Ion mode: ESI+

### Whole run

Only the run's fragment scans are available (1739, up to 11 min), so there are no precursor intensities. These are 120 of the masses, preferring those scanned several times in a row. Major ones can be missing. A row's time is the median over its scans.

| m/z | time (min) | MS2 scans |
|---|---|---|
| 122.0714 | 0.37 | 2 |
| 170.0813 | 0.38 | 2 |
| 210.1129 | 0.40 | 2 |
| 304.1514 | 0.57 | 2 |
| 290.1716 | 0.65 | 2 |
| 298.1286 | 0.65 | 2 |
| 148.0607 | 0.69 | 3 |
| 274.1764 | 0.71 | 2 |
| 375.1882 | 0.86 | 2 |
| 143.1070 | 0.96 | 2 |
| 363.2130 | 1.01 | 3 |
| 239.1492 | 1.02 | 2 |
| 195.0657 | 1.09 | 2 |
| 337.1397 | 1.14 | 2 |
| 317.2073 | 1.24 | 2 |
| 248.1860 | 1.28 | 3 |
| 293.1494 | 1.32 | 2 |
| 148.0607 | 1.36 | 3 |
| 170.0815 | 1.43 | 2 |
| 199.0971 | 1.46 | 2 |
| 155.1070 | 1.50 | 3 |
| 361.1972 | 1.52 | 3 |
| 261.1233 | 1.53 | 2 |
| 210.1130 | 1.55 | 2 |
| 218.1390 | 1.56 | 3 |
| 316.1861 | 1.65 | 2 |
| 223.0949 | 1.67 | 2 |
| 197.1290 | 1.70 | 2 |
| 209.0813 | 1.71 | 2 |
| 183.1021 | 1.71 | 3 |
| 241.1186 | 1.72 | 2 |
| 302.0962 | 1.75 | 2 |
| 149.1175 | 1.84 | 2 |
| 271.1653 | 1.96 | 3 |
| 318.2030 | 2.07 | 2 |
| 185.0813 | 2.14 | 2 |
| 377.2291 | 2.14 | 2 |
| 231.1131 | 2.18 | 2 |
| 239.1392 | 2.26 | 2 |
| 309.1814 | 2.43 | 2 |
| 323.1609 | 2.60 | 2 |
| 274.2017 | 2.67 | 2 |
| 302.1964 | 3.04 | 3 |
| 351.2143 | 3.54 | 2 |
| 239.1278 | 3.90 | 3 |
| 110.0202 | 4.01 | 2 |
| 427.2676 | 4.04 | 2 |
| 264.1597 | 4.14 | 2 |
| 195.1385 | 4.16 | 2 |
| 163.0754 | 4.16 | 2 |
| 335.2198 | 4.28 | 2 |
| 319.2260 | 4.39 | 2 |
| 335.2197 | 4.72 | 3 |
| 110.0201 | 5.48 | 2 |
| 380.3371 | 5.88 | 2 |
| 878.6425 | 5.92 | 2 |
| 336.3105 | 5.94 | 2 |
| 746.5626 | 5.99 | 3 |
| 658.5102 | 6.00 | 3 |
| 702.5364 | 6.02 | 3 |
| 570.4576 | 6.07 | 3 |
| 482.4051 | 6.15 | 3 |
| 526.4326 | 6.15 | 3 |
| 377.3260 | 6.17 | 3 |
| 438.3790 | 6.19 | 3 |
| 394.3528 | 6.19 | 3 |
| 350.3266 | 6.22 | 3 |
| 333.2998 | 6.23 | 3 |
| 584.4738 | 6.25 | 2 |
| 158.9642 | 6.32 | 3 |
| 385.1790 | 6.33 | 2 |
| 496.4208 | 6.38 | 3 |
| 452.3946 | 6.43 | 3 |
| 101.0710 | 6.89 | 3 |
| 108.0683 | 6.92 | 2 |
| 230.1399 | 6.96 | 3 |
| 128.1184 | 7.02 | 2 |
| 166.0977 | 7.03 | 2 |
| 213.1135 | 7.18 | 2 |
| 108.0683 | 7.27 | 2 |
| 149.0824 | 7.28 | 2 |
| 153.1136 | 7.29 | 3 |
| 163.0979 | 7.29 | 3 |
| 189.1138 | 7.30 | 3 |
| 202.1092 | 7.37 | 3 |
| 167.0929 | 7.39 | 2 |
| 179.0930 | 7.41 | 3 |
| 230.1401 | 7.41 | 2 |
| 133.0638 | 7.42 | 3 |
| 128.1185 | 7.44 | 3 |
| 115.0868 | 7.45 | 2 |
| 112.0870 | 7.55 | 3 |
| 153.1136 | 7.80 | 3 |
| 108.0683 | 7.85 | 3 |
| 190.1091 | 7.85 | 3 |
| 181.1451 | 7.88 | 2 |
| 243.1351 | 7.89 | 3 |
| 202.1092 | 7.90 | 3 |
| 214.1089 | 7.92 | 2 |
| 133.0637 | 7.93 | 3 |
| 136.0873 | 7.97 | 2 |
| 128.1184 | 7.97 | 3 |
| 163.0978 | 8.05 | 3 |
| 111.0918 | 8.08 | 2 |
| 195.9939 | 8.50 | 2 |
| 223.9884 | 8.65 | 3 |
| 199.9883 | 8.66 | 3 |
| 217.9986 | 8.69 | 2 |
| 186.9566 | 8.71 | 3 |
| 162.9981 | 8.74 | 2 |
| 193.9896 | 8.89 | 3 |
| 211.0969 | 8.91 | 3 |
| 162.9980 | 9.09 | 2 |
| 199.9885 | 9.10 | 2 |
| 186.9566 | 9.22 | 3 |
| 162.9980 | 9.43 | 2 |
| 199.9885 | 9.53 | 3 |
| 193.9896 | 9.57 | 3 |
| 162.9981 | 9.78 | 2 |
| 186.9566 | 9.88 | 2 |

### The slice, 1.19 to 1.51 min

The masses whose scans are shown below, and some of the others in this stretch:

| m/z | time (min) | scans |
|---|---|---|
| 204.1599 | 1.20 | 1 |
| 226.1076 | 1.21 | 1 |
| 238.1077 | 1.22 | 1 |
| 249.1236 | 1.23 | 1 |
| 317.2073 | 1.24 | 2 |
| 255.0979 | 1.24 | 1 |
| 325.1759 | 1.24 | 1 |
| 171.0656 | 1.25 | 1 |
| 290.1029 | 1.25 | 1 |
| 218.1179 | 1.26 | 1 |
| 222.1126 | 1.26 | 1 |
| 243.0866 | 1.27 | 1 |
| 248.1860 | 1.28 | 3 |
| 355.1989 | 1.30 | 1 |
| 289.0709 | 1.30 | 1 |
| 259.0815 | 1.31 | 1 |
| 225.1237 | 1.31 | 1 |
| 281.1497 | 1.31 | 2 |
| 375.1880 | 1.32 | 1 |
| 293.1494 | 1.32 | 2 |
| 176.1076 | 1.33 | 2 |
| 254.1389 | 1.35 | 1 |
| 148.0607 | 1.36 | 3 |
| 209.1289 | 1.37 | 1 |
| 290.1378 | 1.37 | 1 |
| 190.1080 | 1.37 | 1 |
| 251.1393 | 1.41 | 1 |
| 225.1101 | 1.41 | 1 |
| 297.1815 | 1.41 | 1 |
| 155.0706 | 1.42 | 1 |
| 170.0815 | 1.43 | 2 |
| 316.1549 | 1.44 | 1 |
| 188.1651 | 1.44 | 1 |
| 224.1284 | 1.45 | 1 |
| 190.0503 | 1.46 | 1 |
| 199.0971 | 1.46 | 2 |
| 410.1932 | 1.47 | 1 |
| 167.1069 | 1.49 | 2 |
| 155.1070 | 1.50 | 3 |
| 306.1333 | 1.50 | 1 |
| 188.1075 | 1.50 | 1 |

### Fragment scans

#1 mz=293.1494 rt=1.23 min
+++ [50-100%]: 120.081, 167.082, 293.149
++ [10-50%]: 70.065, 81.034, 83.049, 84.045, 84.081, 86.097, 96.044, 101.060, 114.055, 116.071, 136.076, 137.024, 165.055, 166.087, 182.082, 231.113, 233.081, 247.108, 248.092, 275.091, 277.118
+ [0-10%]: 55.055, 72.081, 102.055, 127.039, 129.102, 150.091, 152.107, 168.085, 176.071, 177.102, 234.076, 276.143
Likely formula C15H20N2O4 ([M+H]+, ion C15H21N2O4+).
Peak formulas, by exact mass: m/z 55.055 C4H7+; m/z 70.065 C4H8N+; m/z 72.081 C4H10N+; m/z 81.034 C5H5O+; m/z 83.049 C5H7O+; m/z 84.045 C4H6NO+; m/z 84.081 C5H10N+; m/z 86.097 C5H12N+; m/z 96.044 C5H6NO+; m/z 101.060 C5H9O2+; m/z 102.055 C4H8NO2+; m/z 114.055 C5H8NO2+; m/z 116.071 C5H10NO2+; m/z 120.081 C8H10N+; m/z 127.039 C6H7O3+; m/z 129.102 C6H13N2O+; m/z 136.076 C8H10NO+; m/z 137.024 C7H5O3+; m/z 150.091 C9H12NO+; m/z 152.107 C9H14NO+; m/z 165.055 C9H9O3+; m/z 166.087 C9H12NO2+; m/z 167.082 C8H11N2O2+; m/z 176.071 C10H10NO2+; m/z 177.102 C10H13N2O+; m/z 182.082 C9H12NO3+; m/z 231.113 C13H15N2O2+ (loss of C2H6O2); m/z 233.081 C13H13O4+ (loss of C2H8N2); m/z 234.076 C12H12NO4+ (loss of C3H9N); m/z 247.108 C13H15N2O3+ (loss of C2H6O); m/z 248.092 C13H14NO4+ (loss of C2H7N); m/z 277.118 C14H17N2O4+ (loss of CH4); m/z 293.149 C15H21N2O4+ precursor

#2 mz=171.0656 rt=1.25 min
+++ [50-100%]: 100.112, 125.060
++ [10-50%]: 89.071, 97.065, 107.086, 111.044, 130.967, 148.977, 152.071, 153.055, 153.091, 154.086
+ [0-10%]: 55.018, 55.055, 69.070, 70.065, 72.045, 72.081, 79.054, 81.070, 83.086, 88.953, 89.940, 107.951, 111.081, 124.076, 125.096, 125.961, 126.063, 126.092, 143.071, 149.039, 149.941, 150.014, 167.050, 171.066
Likely formula C8H10O4 ([M+H]+, ion C8H11O4+). Much of the strong signal is not assigned to this ion.

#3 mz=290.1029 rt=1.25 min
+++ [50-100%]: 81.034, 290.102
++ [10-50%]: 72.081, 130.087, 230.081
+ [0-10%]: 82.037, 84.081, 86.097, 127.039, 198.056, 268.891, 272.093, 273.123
Composition C15H16NO5+; not identified further.
Peak formulas, by exact mass: m/z 72.081 C4H10N+; m/z 81.034 C5H5O+; m/z 84.081 C5H10N+; m/z 127.039 C6H7O3+; m/z 198.056 C12H8NO2+ (loss of C3H8O3); m/z 230.081 C13H12NO3+ (loss of C2H4O2); m/z 272.093 C15H14NO4+ (loss of H2O); m/z 290.102 C15H16NO5+ precursor

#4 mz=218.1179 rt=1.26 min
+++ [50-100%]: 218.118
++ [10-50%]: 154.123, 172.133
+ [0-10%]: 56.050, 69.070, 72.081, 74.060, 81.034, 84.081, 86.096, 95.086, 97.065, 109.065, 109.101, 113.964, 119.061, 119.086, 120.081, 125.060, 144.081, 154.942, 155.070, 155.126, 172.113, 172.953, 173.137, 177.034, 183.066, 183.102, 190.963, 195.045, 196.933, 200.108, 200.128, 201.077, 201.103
Tentative composition C13H16NO2+. This scan alone may not settle the call.

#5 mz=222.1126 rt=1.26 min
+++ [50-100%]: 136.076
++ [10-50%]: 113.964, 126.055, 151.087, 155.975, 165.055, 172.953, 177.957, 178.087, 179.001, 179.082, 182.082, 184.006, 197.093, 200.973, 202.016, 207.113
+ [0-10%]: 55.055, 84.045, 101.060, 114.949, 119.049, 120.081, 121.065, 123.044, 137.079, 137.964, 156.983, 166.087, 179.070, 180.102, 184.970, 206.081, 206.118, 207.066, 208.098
Likely formula C12H15NO3 ([M+H]+, ion C12H16NO3+). Much of the strong signal is not assigned to this ion.

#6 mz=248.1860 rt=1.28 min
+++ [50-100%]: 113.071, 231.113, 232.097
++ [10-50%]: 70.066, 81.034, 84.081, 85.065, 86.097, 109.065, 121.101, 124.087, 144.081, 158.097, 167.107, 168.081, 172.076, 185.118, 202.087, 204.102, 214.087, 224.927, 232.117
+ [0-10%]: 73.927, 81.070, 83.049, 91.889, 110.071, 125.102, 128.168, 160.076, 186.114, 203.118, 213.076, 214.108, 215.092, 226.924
Tentative composition C12H26NO4+. Much of the strong signal is not assigned to this ion.

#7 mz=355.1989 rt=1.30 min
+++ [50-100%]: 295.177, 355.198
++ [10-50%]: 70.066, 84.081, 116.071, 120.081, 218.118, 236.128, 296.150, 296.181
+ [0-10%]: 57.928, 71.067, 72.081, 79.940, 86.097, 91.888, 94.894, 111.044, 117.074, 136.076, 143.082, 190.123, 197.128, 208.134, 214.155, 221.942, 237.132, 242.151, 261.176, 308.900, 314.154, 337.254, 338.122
By mass alone: 143.082 C6H11N2O2+, 136.076 C8H10NO+, 120.081 C8H10N+, 116.071 C5H10NO2+, 111.044 C6H7O2+, 86.097 C5H12N+, 84.081 C5H10N+, 72.081 C4H10N+, 70.066 C4H8N+. Often a marker: 120.081 (phenylalanine immonium), 84.081 (lysine or pipecolate immonium), 70.066 (proline immonium); isomers are possible. No formula scored well. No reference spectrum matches.

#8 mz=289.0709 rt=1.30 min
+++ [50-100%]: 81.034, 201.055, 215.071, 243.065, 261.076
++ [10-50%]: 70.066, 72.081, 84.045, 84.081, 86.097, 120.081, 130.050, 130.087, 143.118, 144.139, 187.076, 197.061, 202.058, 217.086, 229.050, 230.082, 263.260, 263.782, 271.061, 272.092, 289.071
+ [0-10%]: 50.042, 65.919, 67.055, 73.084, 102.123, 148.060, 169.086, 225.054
Precursor loses CO to 261.076, CH2O2 to 243.065, C2H4O2 to 229.050, C2H2O3 to 215.071. By mass alone: 130.087 C6H12NO2+, 130.050 C5H8NO3+, 86.097 C5H12N+, 84.081 C5H10N+, 84.045 C4H6NO+, 81.034 C5H5O+, 72.081 C4H10N+, 70.066 C4H8N+, 67.055 C5H7+. Often a marker: 86.097 (leucine or isoleucine immonium), 84.081 (lysine or pipecolate immonium), 70.066 (proline immonium); isomers are possible. No formula scored well. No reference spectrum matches.

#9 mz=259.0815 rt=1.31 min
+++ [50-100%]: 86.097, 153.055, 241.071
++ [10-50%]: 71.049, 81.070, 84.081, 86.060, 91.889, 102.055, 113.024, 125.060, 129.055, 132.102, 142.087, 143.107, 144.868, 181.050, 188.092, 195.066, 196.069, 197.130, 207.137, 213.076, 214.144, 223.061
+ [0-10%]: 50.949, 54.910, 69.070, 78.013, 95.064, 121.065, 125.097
Precursor loses H2O to 241.071, 2 H2O to 223.061, CH2O2 + H2O to 195.066, C6H10O4 to 113.024. By mass alone: 153.055 C8H9O3+, 129.055 C6H9O3+, 125.097 C8H13O+, 125.060 C7H9O2+, 121.065 C8H9O+, 113.024 C5H5O3+, 102.055 C4H8NO2+, 86.060 C4H8NO+, 84.081 C5H10N+, 81.070 C6H9+, 71.049 C4H7O+, 69.070 C5H9+. Often a marker: 84.081 (lysine or pipecolate immonium); isomers are possible. No formula scored well. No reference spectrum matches.

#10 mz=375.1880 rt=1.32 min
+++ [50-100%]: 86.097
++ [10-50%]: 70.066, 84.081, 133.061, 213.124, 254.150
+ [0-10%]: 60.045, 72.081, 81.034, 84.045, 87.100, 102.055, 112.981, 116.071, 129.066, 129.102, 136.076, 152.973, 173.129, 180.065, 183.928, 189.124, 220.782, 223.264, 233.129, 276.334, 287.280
Tentative composition C15H27N4O7+. This spectrum alone may not be enough to confirm it.
Ranked candidates for C15H26N4O7 [M+H]+: 0.14 Leu-Asn-Glu, CC(C)CC(N)C(=O)NC(CC(N)=O)C(=O)NC(CCC(=O)O)C(=O)O; 0.03 Ile-Asn-Glu, CCC(C)C(N)C(=O)NC(CC(N)=O)C(=O)NC(CCC(=O)O)C(=O)O; 0.83 other
Peak formulas, by exact mass: m/z 60.045 C2H6NO+; m/z 70.066 C4H8N+; m/z 72.081 C4H10N+; m/z 81.034 C5H5O+; m/z 84.045 C4H6NO+; m/z 84.081 C5H10N+; m/z 86.097 C5H12N+; m/z 102.055 C4H8NO2+; m/z 116.071 C5H10NO2+; m/z 129.066 C5H9N2O2+; m/z 129.102 C6H13N2O+; m/z 133.061 C4H9N2O3+; m/z 136.076 C8H10NO+; m/z 173.129 C8H17N2O2+; m/z 180.065 C9H10NO3+; m/z 189.124 C8H17N2O3+; m/z 213.124 C10H17N2O3+; m/z 233.129 C13H17N2O2+; m/z 254.150 C12H20N3O3+

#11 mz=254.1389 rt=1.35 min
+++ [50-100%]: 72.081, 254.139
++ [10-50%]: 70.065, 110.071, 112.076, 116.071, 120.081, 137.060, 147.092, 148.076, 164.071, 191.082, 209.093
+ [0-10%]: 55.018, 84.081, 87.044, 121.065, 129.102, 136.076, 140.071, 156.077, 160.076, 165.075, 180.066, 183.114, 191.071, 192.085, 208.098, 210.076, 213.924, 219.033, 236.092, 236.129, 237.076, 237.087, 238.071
Tentative composition C13H20NO4+.
Ranked candidates for C13H19NO4 [M+H]+: 0.10 2-(dimethylamino)ethyl 2-(4-methoxyphenoxy)acetate, COc1ccc(OCC(=O)OCCN(C)C)cc1; 0.90 other
Peak formulas, by exact mass: m/z 55.018 C3H3O+; m/z 70.065 C4H8N+; m/z 72.081 C4H10N+; m/z 84.081 C5H10N+; m/z 87.044 C4H7O2+; m/z 112.076 C6H10NO+; m/z 116.071 C5H10NO2+; m/z 120.081 C8H10N+; m/z 121.065 C8H9O+; m/z 136.076 C8H10NO+; m/z 137.060 C8H9O2+; m/z 140.071 C7H10NO2+; m/z 148.076 C9H10NO+; m/z 160.076 C10H10NO+; m/z 164.071 C9H10NO2+ (loss of C4H10O2); m/z 180.066 C9H10NO3+ (loss of C4H10O); m/z 191.071 C11H11O3+; m/z 208.098 C11H14NO3+ (loss of C2H6O); m/z 210.076 C10H12NO4+ (loss of C3H8); m/z 236.129 C13H18NO3+ (loss of H2O); m/z 254.139 C13H20NO4+ precursor

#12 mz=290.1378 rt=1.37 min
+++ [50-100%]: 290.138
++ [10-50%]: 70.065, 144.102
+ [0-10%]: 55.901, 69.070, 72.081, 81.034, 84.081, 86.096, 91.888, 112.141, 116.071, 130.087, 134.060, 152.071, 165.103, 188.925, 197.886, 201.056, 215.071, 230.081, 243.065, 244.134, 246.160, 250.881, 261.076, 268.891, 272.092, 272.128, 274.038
Tentative composition C16H20NO4+. This scan alone may not settle the call.
Peak formulas, by exact mass: m/z 69.070 C5H9+; m/z 70.065 C4H8N+; m/z 72.081 C4H10N+; m/z 81.034 C5H5O+; m/z 84.081 C5H10N+; m/z 86.096 C5H12N+; m/z 116.071 C5H10NO2+; m/z 130.087 C6H12NO2+; m/z 134.060 C8H8NO+; m/z 144.102 C7H14NO2+; m/z 152.071 C8H10NO2+; m/z 201.056 C12H9O3+ (loss of C4H11NO); m/z 215.071 C13H11O3+ (loss of C3H9NO); m/z 230.081 C13H12NO3+ (loss of C3H8O); m/z 244.134 C15H18NO2+ (loss of CH2O2); m/z 272.128 C16H18NO3+ (loss of H2O); m/z 290.138 C16H20NO4+ precursor

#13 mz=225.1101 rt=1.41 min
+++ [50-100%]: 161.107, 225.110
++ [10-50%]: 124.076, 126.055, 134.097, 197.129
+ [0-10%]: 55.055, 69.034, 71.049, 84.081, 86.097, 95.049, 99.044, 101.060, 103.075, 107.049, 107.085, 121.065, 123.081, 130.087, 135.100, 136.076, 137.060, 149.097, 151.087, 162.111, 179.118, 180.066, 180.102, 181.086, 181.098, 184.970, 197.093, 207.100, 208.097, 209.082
Precursor loses H2O to 207.100. By mass alone: 161.107 C10H13N2+, 151.087 C8H11N2O+, 134.097 C9H12N+, 130.087 C6H12NO2+, 107.085 C8H11+, 103.075 C5H11O2+, 101.060 C5H9O2+, 99.044 C5H7O2+, 95.049 C6H7O+, 86.097 C5H12N+, 84.081 C5H10N+, 71.049 C4H7O+, 69.034 C4H5O+, 55.055 C4H7+. No formula scored well. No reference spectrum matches.

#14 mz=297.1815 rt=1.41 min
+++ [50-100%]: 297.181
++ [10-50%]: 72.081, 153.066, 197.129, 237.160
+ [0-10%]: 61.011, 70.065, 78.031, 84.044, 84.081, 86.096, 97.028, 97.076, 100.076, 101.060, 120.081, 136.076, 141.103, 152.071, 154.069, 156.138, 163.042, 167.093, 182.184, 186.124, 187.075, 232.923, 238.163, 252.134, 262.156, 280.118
Likely formula C15H24N2O4 ([M+H]+, ion C15H25N2O4+). This scan alone may not settle the call.
Peak formulas, by exact mass: m/z 70.065 C4H8N+; m/z 72.081 C4H10N+; m/z 84.044 C4H6NO+; m/z 84.081 C5H10N+; m/z 86.096 C5H12N+; m/z 97.028 C5H5O2+; m/z 97.076 C5H9N2+; m/z 100.076 C5H10NO+; m/z 101.060 C5H9O2+; m/z 120.081 C8H10N+; m/z 136.076 C8H10NO+; m/z 141.103 C7H13N2O+; m/z 152.071 C8H10NO2+; m/z 153.066 C7H9N2O2+; m/z 156.138 C9H18NO+; m/z 187.075 C12H11O2+; m/z 197.129 C10H17N2O2+; m/z 237.160 C13H21N2O2+ (loss of C2H4O2); m/z 297.181 C15H25N2O4+ precursor

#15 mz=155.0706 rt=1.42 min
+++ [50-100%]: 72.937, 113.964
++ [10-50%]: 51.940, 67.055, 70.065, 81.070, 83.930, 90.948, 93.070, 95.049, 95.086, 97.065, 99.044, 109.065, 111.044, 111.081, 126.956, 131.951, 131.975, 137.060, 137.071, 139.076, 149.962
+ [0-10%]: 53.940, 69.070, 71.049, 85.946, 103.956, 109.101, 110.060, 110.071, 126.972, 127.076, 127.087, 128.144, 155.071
Precursor loses H2O to 137.060, CH2O2 to 109.065, C2H4O2 to 95.049, C2H2O3 to 81.070. By mass alone: 137.060 C8H9O2+, 127.076 C7H11O2+, 111.081 C7H11O+, 111.044 C6H7O2+, 110.071 C5H8N3+, 110.060 C6H8NO+, 109.065 C7H9O+, 99.044 C5H7O2+, 97.065 C6H9O+, 95.086 C7H11+, 95.049 C6H7O+, 93.070 C7H9+, 81.070 C6H9+, 71.049 C4H7O+, 69.070 C5H9+, 67.055 C5H7+. No formula scored well. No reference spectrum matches.

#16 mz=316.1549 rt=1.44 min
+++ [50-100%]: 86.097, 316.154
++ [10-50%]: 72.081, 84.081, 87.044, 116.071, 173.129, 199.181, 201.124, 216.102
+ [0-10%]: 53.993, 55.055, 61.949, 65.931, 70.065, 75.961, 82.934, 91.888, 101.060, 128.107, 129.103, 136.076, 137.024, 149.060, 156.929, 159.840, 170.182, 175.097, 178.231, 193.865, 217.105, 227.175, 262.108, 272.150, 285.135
Tentative composition C18H22NO4+. This scan alone may not settle the call.
Peak formulas, by exact mass: m/z 55.055 C4H7+; m/z 70.065 C4H8N+; m/z 72.081 C4H10N+; m/z 84.081 C5H10N+; m/z 86.097 C5H12N+; m/z 87.044 C4H7O2+; m/z 101.060 C5H9O2+; m/z 116.071 C5H10NO2+; m/z 128.107 C7H14NO+; m/z 136.076 C8H10NO+; m/z 137.024 C7H5O3+; m/z 149.060 C9H9O2+; m/z 175.097 C8H15O4+; m/z 216.102 C13H14NO2+; m/z 262.108 C14H16NO4+ (loss of C4H6); m/z 316.154 C18H22NO4+ precursor

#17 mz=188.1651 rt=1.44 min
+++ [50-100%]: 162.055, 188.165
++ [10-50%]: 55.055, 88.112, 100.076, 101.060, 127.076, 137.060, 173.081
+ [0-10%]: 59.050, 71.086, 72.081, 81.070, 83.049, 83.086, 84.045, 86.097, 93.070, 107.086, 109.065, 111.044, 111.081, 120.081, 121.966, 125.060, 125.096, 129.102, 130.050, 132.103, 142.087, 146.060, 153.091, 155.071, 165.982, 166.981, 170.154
Likely formula C10H21NO2 ([M+H]+, ion C10H22NO2+).

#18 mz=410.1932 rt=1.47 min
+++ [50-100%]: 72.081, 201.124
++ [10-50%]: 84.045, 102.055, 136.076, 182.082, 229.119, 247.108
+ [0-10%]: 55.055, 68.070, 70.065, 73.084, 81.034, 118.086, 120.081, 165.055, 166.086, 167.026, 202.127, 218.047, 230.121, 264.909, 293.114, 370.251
Likely formula C19H27N3O7 ([M+H]+, ion C19H28N3O7+). Likely class: Polypeptides.
Ranked candidates for C19H27N3O7 [M+H]+: 0.44 Val-Glu-Tyr, CC(C)C(N)C(=O)NC(CCC(=O)O)C(=O)NC(Cc1ccc(O)cc1)C(=O)O; 0.05 Glu-Val-Tyr, CC(C)C(NC(=O)C(N)CCC(=O)O)C(=O)NC(Cc1ccc(O)cc1)C(=O)O; 0.51 other
Peak formulas, by exact mass: m/z 55.055 C4H7+; m/z 70.065 C4H8N+; m/z 72.081 C4H10N+; m/z 81.034 C5H5O+; m/z 84.045 C4H6NO+; m/z 102.055 C4H8NO2+; m/z 118.086 C5H12NO2+; m/z 120.081 C8H10N+; m/z 136.076 C8H10NO+; m/z 165.055 C9H9O3+; m/z 166.086 C9H12NO2+; m/z 182.082 C9H12NO3+; m/z 201.124 C9H17N2O3+; m/z 229.119 C10H17N2O4+; m/z 247.108 C13H15N2O3+; m/z 293.114 C14H17N2O5+

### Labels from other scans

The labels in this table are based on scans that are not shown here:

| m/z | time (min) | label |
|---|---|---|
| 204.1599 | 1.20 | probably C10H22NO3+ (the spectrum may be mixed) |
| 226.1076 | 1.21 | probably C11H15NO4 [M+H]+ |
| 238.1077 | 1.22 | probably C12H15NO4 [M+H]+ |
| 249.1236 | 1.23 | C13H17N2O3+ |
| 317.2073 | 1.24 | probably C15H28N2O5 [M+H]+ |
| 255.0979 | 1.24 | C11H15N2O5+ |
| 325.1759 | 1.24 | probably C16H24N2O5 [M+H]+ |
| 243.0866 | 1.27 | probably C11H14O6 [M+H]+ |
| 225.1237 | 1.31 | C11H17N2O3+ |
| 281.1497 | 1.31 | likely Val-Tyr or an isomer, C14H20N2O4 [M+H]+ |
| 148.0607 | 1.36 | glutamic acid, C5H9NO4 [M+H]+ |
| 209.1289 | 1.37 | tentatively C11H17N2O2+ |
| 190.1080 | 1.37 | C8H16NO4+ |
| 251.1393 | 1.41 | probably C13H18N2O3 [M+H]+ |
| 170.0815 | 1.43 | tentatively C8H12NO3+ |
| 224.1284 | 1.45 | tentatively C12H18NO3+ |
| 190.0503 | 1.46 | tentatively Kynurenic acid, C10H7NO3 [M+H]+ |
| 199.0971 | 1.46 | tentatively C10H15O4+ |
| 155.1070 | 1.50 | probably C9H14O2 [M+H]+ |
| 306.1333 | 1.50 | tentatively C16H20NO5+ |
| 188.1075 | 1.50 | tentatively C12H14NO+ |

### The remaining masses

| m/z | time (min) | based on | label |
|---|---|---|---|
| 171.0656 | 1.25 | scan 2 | probably C8H10O4 [M+H]+ (the spectrum may be mixed) |
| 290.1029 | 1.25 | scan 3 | C15H16NO5+ |
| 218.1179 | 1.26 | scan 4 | tentatively C13H16NO2+ |
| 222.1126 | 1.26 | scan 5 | probably C12H15NO3 [M+H]+ (the spectrum may be mixed) |
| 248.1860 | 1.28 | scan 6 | tentatively C12H26NO4+ (the spectrum may be mixed) |
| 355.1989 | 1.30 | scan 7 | not assigned |
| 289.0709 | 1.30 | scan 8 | not assigned |
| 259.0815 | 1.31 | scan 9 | not assigned |
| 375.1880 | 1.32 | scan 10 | tentatively C15H27N4O7+ |
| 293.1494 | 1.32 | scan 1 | probably C15H20N2O4 [M+H]+ |
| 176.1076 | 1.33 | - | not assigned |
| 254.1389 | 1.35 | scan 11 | tentatively C13H20NO4+ |
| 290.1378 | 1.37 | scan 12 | tentatively C16H20NO4+ |
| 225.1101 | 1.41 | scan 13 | not assigned |
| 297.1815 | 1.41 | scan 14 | probably C15H24N2O4 [M+H]+ |
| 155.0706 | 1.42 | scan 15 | not assigned |
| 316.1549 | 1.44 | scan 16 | tentatively C18H22NO4+ |
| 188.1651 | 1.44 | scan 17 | probably C10H21NO2 [M+H]+ |
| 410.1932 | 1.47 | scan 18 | probably C19H27N3O7 [M+H]+ |
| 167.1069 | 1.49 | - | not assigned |